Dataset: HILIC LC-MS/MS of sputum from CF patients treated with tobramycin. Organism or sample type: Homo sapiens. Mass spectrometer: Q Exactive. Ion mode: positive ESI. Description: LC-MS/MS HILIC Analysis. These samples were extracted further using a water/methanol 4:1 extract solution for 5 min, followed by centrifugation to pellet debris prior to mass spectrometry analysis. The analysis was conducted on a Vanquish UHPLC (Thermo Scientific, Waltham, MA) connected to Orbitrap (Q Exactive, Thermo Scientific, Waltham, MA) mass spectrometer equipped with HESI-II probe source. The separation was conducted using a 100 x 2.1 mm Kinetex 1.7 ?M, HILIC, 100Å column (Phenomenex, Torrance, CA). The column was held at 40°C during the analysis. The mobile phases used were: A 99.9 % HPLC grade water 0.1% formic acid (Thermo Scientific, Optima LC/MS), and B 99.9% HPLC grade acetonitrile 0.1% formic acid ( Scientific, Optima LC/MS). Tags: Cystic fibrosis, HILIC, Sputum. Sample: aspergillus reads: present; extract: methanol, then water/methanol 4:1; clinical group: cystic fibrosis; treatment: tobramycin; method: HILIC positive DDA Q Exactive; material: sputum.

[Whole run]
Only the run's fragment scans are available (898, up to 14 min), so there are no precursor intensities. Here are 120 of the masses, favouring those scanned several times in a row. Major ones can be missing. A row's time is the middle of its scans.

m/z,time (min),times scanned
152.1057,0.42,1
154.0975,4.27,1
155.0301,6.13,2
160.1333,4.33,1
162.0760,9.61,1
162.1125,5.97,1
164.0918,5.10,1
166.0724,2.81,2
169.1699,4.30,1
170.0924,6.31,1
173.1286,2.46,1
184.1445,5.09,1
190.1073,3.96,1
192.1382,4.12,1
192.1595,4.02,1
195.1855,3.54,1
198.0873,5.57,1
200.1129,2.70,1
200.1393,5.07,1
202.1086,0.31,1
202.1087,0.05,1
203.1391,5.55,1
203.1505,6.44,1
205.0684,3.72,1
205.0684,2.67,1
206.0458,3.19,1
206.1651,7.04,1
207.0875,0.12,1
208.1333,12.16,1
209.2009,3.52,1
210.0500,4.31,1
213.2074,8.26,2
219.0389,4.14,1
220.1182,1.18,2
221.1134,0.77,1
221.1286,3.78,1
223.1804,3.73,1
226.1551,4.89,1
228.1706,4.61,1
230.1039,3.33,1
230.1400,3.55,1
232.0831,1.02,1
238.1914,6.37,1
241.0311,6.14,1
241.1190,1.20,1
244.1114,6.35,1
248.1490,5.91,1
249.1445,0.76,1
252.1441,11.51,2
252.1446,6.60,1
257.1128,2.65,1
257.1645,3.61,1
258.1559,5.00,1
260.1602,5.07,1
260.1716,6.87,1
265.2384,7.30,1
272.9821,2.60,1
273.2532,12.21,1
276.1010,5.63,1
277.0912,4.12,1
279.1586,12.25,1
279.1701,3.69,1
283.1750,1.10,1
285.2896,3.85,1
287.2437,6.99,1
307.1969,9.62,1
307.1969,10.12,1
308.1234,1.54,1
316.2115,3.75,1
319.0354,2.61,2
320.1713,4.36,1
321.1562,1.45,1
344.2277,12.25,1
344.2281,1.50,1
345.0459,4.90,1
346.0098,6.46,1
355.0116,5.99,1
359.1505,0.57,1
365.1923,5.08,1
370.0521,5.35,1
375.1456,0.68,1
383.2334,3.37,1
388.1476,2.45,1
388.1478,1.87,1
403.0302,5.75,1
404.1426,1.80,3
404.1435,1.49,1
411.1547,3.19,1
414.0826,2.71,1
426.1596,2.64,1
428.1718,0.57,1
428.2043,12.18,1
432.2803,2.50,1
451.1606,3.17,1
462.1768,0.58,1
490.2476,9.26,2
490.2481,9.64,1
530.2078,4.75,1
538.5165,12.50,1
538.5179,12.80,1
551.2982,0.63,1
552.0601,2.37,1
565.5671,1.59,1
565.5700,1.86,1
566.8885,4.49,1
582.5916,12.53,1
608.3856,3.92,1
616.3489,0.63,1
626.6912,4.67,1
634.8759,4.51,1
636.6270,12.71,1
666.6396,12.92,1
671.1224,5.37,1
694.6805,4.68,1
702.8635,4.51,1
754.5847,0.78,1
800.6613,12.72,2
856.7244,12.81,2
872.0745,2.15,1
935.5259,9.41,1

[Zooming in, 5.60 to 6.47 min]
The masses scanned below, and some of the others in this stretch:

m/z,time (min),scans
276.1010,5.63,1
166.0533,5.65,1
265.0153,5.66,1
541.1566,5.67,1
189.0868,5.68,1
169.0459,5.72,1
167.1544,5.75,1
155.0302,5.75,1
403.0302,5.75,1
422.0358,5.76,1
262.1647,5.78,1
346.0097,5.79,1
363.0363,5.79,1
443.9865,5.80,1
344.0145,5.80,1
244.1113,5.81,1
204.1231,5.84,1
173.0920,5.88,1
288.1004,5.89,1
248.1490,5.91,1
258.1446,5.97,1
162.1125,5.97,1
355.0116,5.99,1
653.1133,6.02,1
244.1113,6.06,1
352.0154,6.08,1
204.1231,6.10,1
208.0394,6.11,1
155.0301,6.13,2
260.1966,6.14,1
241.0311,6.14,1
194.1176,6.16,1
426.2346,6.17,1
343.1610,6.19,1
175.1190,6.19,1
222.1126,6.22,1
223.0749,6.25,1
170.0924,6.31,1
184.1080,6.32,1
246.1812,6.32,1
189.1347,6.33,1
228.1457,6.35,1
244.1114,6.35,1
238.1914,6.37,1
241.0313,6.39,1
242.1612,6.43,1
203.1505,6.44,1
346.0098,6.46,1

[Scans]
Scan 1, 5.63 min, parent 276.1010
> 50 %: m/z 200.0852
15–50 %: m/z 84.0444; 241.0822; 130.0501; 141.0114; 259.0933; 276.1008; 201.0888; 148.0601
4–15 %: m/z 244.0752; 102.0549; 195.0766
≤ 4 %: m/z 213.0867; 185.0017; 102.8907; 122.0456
Mass differences fit CH4O to 244.0752. Ranked ion formulas (unconfirmed): C10H18N3O4S+, score 0.77. If right, neutral C10H17N3O4S, [M+H]+. Assuming C10H18N3O4S+: fragments: 244.0752 C9H14N3O3S+, 200.0852 C8H14N3OS+, 195.0766 C9H11N2O3+, 148.0601 C5H10NO4+, 141.0114 C5H5N2OS+, 130.0501 C5H8NO3+, 102.0549 C4H8NO2+, 84.0444 C4H6NO+.

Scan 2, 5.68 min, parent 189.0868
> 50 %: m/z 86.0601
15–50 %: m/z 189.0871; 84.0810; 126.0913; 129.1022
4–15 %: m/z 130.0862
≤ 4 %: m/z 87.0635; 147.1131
Likely formula C7H12N2O4 ([M+H]+, ion C7H13N2O4+). (p = 0.93). Class: Carboxylic acids and derivatives.
Chance of each structure for C7H12N2O4 [M+H]+:
- glycyl-hydroxyproline, NCC(=O)N1CC(O)CC1C(=O)O, p=0.25
- O=C(O)CNC(=O)C1CC(O)CN1, p=0.05
- not listed, p=0.70
Peak formulas, by exact mass:
- 189.0871 C7H13N2O4+ (precursor)
- 130.0862 C6H12NO2+
- 86.0601 C4H8NO+
- 84.0810 C5H10N+

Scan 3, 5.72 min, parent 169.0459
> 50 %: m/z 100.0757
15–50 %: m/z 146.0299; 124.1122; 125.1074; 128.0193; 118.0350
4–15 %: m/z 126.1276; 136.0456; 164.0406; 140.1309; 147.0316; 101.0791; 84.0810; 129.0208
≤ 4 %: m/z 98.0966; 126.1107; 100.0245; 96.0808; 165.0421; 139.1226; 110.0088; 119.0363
Reads as magnesium adduct ion (MgC5H9N2O3+). This scan alone may not settle the call. (p = 0.91)

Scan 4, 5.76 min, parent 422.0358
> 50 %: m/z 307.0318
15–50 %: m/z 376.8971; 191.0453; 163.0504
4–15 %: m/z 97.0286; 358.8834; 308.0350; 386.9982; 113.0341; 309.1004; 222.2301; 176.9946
Tentative composition C9H18N3O12P2+.

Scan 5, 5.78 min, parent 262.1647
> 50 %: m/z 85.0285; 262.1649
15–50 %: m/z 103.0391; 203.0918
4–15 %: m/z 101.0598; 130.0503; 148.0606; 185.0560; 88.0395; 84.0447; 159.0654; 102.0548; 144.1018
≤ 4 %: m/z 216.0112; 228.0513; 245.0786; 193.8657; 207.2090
Level 3: CAR 5:0;O | C12H23NO5 | [M+H]+. The places of the oxygens and of any double bond are not determined.
Peak formulas, by exact mass:
- 262.1649 C12H24NO5+ (precursor)
- 203.0918 C9H15O5+
- 159.0654 C7H11O4+
- 148.0606 C5H10NO4+
- 144.1018 C7H14NO2+
- 130.0503 C5H8NO3+
- 103.0391 C4H7O3+
- 102.0548 C4H8NO2+
- 101.0598 C5H9O2+
- 88.0395 C3H6NO2+
- 85.0285 C4H5O2+
- 84.0447 C4H6NO+

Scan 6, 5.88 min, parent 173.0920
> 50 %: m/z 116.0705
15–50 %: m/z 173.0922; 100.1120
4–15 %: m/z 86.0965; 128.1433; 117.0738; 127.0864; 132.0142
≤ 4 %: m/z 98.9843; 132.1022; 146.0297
[M+H]+ of C7H12N2O3: Glycyl-L-proline, NCC(=O)N1CCCC1C(=O)O, or an isomer much like it. (p = 0.92).
Peak formulas, by exact mass:
- 173.0922 C7H13N2O3+ (precursor)
- 127.0864 C6H11N2O+
- 116.0705 C5H10NO2+
- 86.0965 C5H12N+

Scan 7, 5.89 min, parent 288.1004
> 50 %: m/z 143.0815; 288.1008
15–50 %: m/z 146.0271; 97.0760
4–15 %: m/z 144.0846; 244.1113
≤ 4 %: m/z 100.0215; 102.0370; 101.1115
Low-mass fragments fit 143.0815 C6H11N2O2+, 97.0760 C5H9N2+. Ranked ion formulas (unconfirmed): C11H18N3O4S+, score 0.10.

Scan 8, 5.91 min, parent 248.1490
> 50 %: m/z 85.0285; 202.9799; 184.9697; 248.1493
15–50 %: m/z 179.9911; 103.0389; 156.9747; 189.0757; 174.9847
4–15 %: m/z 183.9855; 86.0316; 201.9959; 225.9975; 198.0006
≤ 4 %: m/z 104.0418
The ion is C11H22NO5+. Much of the strong signal is not assigned to this ion.

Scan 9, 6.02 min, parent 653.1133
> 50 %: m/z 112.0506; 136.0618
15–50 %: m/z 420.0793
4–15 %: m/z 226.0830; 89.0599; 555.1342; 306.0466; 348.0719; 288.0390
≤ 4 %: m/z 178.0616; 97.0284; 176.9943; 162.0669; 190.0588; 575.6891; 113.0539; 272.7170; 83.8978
Likely formula C19H26N8O14P2 ([M+H]+, ion C19H27N8O14P2+). (p = 0.99). Class: Pyrimidine nucleotides.
Chance of each structure for C19H26N8O14P2 [M+H]+:
- Nc1ccn(C2OC(COP(=O)(O)OC3C(CO)OC(n4cnc5c(N)ncnc54)C3OP(=O)(O)O)C(O)C2O)c(=O)n1, p=0.11
- Nc1ccn(C2OC(COP(=O)(O)OC3C(COP(=O)(O)O)OC(n4cnc5c(N)ncnc54)C3O)C(O)C2O)c(=O)n1, p=0.10
- Nc1ccn(C2OC(COP(=O)(O)OC3C(CO)OC(n4cnc5c(N)ncnc54)C3O)C(OP(=O)(O)O)C2O)c(=O)n1, p=0.07
- Nc1ccn(C2OC(COP(=O)(O)OC3C(O)C(COP(=O)(O)O)OC3n3cnc4c(N)ncnc43)C(O)C2O)c(=O)n1, p=0.03
- not listed, p=0.69
Peak formulas, by exact mass:
- 555.1342 C19H24N8O10P+
- 136.0618 C5H6N5+
- 112.0506 C4H6N3O+
- 89.0599 C4H9O2+

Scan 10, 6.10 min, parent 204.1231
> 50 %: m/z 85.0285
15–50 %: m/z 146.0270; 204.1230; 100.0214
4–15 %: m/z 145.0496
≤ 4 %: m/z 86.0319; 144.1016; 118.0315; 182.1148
The ion is C9H18NO4+. (p = 1.00).
Peak formulas, by exact mass:
- 204.1230 C9H18NO4+ (precursor)
- 145.0496 C6H9O4+
- 85.0285 C4H5O2+

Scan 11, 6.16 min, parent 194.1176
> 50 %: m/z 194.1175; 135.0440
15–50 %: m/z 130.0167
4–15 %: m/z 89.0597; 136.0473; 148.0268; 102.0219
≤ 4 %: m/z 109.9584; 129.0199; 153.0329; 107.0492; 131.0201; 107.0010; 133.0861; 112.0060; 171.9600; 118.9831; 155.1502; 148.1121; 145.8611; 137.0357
Tentative composition C11H16NO2+. (p = 0.58).
Chance of each structure for C11H16NO2 [M]+:
- (4-carboxyphenyl)methyl-trimethylazanium, C[N+](C)(C)Cc1ccc(C(=O)O)cc1, p=0.26
- not listed, p=0.74
Peak formulas, by exact mass:
- 194.1175 C11H16NO2+ (precursor)
- 135.0440 C8H7O2+

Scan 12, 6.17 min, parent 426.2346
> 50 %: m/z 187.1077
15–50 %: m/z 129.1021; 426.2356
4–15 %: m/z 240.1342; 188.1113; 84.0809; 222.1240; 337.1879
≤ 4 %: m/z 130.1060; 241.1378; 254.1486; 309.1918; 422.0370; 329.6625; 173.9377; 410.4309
Likely formula C19H31N5O6 ([M+H]+, ion C19H32N5O6+). (p = 0.97).
Chance of each structure for C19H31N5O6 [M+H]+:
- CC(NC(=O)C1CCCN1C(=O)C(CCCCN)NC(=O)C1CCC(=O)N1)C(=O)O (in silico), p=0.20
- not listed, p=0.80
Peak formulas, by exact mass:
- 426.2356 C19H32N5O6+ (precursor)
- 337.1879 C16H25N4O4+
- 240.1342 C11H18N3O3+
- 222.1240 C11H16N3O2+
- 187.1077 C8H15N2O3+
- 129.1021 C6H13N2O+
- 84.0809 C5H10N+

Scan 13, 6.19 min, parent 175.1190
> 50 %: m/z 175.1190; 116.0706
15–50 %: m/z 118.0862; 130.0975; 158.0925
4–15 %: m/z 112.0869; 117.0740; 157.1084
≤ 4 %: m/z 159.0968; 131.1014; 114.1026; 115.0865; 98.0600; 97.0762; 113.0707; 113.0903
The ion is C6H15N4O2+. (p = 1.00). Class: Carboxylic acids and derivatives.
Peak formulas, by exact mass:
- 175.1190 C6H15N4O2+ (precursor)
- 158.0925 C6H12N3O2+
- 157.1084 C6H13N4O+
- 130.0975 C5H12N3O+
- 118.0862 C5H12NO2+
- 116.0706 C5H10NO2+
- 112.0869 C5H10N3+

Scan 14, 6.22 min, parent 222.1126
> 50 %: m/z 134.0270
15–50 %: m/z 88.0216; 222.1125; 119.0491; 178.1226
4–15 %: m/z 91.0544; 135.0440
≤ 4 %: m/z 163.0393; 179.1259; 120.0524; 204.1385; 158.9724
Tentative composition C12H16NO3+. The call may need more than this one scan. Much of the strong signal is not assigned to this ion.

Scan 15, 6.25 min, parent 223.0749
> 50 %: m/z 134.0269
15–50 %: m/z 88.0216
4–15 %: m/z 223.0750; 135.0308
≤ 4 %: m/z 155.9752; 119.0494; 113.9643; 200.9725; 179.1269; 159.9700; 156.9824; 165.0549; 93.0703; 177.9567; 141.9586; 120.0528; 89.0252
[M+H]+ of C7H14N2O4S, probably Cystathionine, NC(CCSCC(N)C(=O)O)C(=O)O. (p = 0.86). Class: Carboxylic acids and derivatives.
Chance of each structure for C7H14N2O4S [M+H]+:
- Cystathionine, NC(CCSCC(N)C(=O)O)C(=O)O, p=0.86
- not listed, p=0.14
Peak formulas, by exact mass:
- 223.0750 C7H15N2O4S+ (precursor)
- 134.0269 C4H8NO2S+
- 88.0216 C3H6NS+

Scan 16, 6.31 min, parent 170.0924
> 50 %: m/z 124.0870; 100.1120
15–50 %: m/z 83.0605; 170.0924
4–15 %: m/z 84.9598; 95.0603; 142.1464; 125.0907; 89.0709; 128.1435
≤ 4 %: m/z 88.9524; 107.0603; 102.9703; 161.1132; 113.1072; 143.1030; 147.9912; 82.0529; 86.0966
Likely formula C7H11N3O2 ([M+H]+, ion C7H12N3O2+). (p = 0.99).
Chance of each structure for C7H11N3O2 [M+H]+:
- N-Methylhistidine, CNC(Cc1cnc[nH]1)C(=O)O, p=0.08
- 1-Methyl-L-histidine, Cn1cnc(CC(N)C(=O)O)c1, p=0.05
- not listed, p=0.87
Peak formulas, by exact mass:
- 170.0924 C7H12N3O2+ (precursor)
- 124.0870 C6H10N3+
- 95.0603 C5H7N2+
- 89.0709 C3H9N2O+
- 83.0605 C4H7N2+

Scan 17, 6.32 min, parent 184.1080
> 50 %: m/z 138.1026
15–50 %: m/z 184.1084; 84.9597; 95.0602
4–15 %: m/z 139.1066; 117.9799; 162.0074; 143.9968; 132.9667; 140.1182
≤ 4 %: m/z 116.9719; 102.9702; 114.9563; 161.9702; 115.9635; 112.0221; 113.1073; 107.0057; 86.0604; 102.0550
Likely formula C8H13N3O2 ([M+H]+, ion C8H14N3O2+). (p = 0.99). Class: Carboxylic acids and derivatives.
Chance of each structure for C8H13N3O2 [M+H]+:
- 2-[2-(1H-imidazol-5-yl)ethylamino]propanoic acid, CC(NCCc1cnc[nH]1)C(=O)O, p=0.25
- 2-(dimethylamino)-3-(1H-imidazol-5-yl)propanoic acid, CN(C)C(Cc1cnc[nH]1)C(=O)O, p=0.07
- not listed, p=0.68
Peak formulas, by exact mass:
- 184.1084 C8H14N3O2+ (precursor)
- 140.1182 C7H14N3+
- 138.1026 C7H12N3+
- 95.0602 C5H7N2+

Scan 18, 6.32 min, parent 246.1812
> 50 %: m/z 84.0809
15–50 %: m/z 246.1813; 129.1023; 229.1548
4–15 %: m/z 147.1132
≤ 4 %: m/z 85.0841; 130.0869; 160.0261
Likely formula C11H23N3O3 ([M+H]+, ion C11H24N3O3+). (p = 0.98). Class: Carboxylic acids and derivatives.
Peak formulas, by exact mass:
- 246.1813 C11H24N3O3+ (precursor)
- 229.1548 C11H21N2O3+
- 147.1132 C6H15N2O2+
- 129.1023 C6H13N2O+
- 84.0809 C5H10N+

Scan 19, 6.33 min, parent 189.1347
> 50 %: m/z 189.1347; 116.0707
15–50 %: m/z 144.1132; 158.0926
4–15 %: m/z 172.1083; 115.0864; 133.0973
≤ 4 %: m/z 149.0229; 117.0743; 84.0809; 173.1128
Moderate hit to Targinine, CNC(=N)NCCCC(N)C(=O)O; C7H16N4O2 as [M+H]+. The formula is firmer than the structure.
Peak formulas, by exact mass:
- 189.1347 C7H17N4O2+ (precursor)
- 172.1083 C7H14N3O2+
- 158.0926 C6H12N3O2+
- 144.1132 C6H14N3O+
- 133.0973 C5H13N2O2+
- 116.0707 C5H10NO2+
- 115.0864 C5H11N2O+

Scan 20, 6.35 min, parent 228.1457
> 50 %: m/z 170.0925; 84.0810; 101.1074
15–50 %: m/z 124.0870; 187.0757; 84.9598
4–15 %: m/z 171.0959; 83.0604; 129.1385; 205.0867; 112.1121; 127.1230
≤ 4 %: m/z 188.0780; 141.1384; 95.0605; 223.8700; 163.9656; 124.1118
Tentative composition C9H18N5O2+. This ion alone may not settle the call. (p = 0.83).
Peak formulas, by exact mass:
- 170.0925 C7H12N3O2+
- 129.1385 C7H17N2+
- 127.1230 C7H15N2+
- 124.0870 C6H10N3+
- 112.1121 C7H14N+
- 101.1074 C5H13N2+
- 84.0810 C5H10N+
- 83.0604 C4H7N2+

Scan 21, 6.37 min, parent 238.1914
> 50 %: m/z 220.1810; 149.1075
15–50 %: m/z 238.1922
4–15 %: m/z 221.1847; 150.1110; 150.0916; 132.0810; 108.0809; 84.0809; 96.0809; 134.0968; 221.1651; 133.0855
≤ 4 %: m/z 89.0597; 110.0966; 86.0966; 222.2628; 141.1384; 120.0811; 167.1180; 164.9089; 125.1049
The ion is C13H24N3O+. (p = 0.95).
Peak formulas, by exact mass:
- 238.1922 C13H24N3O+ (precursor)
- 221.1651 C13H21N2O+
- 220.1810 C13H22N3+
- 150.0916 C9H12NO+
- 149.1075 C9H13N2+
- 134.0968 C9H12N+
- 108.0809 C7H10N+
- 96.0809 C6H10N+
- 84.0809 C5H10N+

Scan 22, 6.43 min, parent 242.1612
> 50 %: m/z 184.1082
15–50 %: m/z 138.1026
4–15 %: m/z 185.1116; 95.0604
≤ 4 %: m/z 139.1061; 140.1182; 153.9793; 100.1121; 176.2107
Ranked ion formulas (unconfirmed): C10H20N5O2+, score 0.72. Assuming C10H20N5O2+: fragment formulas: 184.1082 C8H14N3O2+, 138.1026 C7H12N3+, 95.0604 C5H7N2+.

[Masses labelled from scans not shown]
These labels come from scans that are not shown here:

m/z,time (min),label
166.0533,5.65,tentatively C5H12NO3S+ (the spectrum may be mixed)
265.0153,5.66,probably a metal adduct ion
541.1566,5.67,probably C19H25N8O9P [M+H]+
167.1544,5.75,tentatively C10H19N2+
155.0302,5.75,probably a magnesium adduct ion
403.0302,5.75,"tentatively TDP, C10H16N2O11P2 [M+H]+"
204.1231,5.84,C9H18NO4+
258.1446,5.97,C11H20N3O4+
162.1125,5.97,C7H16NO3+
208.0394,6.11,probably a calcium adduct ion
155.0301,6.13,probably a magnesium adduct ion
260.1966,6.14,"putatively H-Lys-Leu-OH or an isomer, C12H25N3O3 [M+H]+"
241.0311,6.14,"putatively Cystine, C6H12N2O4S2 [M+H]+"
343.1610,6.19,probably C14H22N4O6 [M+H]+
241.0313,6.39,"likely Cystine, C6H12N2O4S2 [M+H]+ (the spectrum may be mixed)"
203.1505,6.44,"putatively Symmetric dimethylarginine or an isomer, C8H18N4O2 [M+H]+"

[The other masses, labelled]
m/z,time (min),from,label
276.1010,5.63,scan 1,unknown
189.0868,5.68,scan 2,probably C7H12N2O4 [M+H]+
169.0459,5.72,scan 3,probably a magnesium adduct ion
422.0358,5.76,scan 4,tentatively C9H18N3O12P2+
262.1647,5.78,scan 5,"CAR 5:0;O, C12H23NO5 [M+H]+"
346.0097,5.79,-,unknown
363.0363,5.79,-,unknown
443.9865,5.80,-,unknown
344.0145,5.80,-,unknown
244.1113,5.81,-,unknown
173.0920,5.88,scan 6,"Glycyl-L-proline or an isomer, C7H12N2O3 [M+H]+"
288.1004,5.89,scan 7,unknown
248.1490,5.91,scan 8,probably C11H22NO5+ (the spectrum may be mixed)
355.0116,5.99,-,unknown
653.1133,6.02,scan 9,probably C19H26N8O14P2 [M+H]+
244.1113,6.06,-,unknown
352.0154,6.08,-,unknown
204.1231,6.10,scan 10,C9H18NO4+
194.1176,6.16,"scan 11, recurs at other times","tentatively C11H16NO2+ (perhaps background, or a peak's tail)"
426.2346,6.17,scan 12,probably C19H31N5O6 [M+H]+
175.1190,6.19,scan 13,C6H15N4O2+
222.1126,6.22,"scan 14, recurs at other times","tentatively C12H16NO3+ (the spectrum may be mixed) (perhaps background, or a peak's tail)"
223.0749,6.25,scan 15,"likely Cystathionine, C7H14N2O4S [M+H]+"
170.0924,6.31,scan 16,probably C7H11N3O2 [M+H]+
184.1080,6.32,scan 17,probably C8H13N3O2 [M+H]+
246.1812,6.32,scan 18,probably C11H23N3O3 [M+H]+
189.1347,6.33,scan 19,"tentatively Targinine or an isomer, C7H16N4O2 [M+H]+"
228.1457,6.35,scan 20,tentatively C9H18N5O2+
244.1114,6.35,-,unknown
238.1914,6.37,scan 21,C13H24N3O+
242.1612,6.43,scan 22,unknown
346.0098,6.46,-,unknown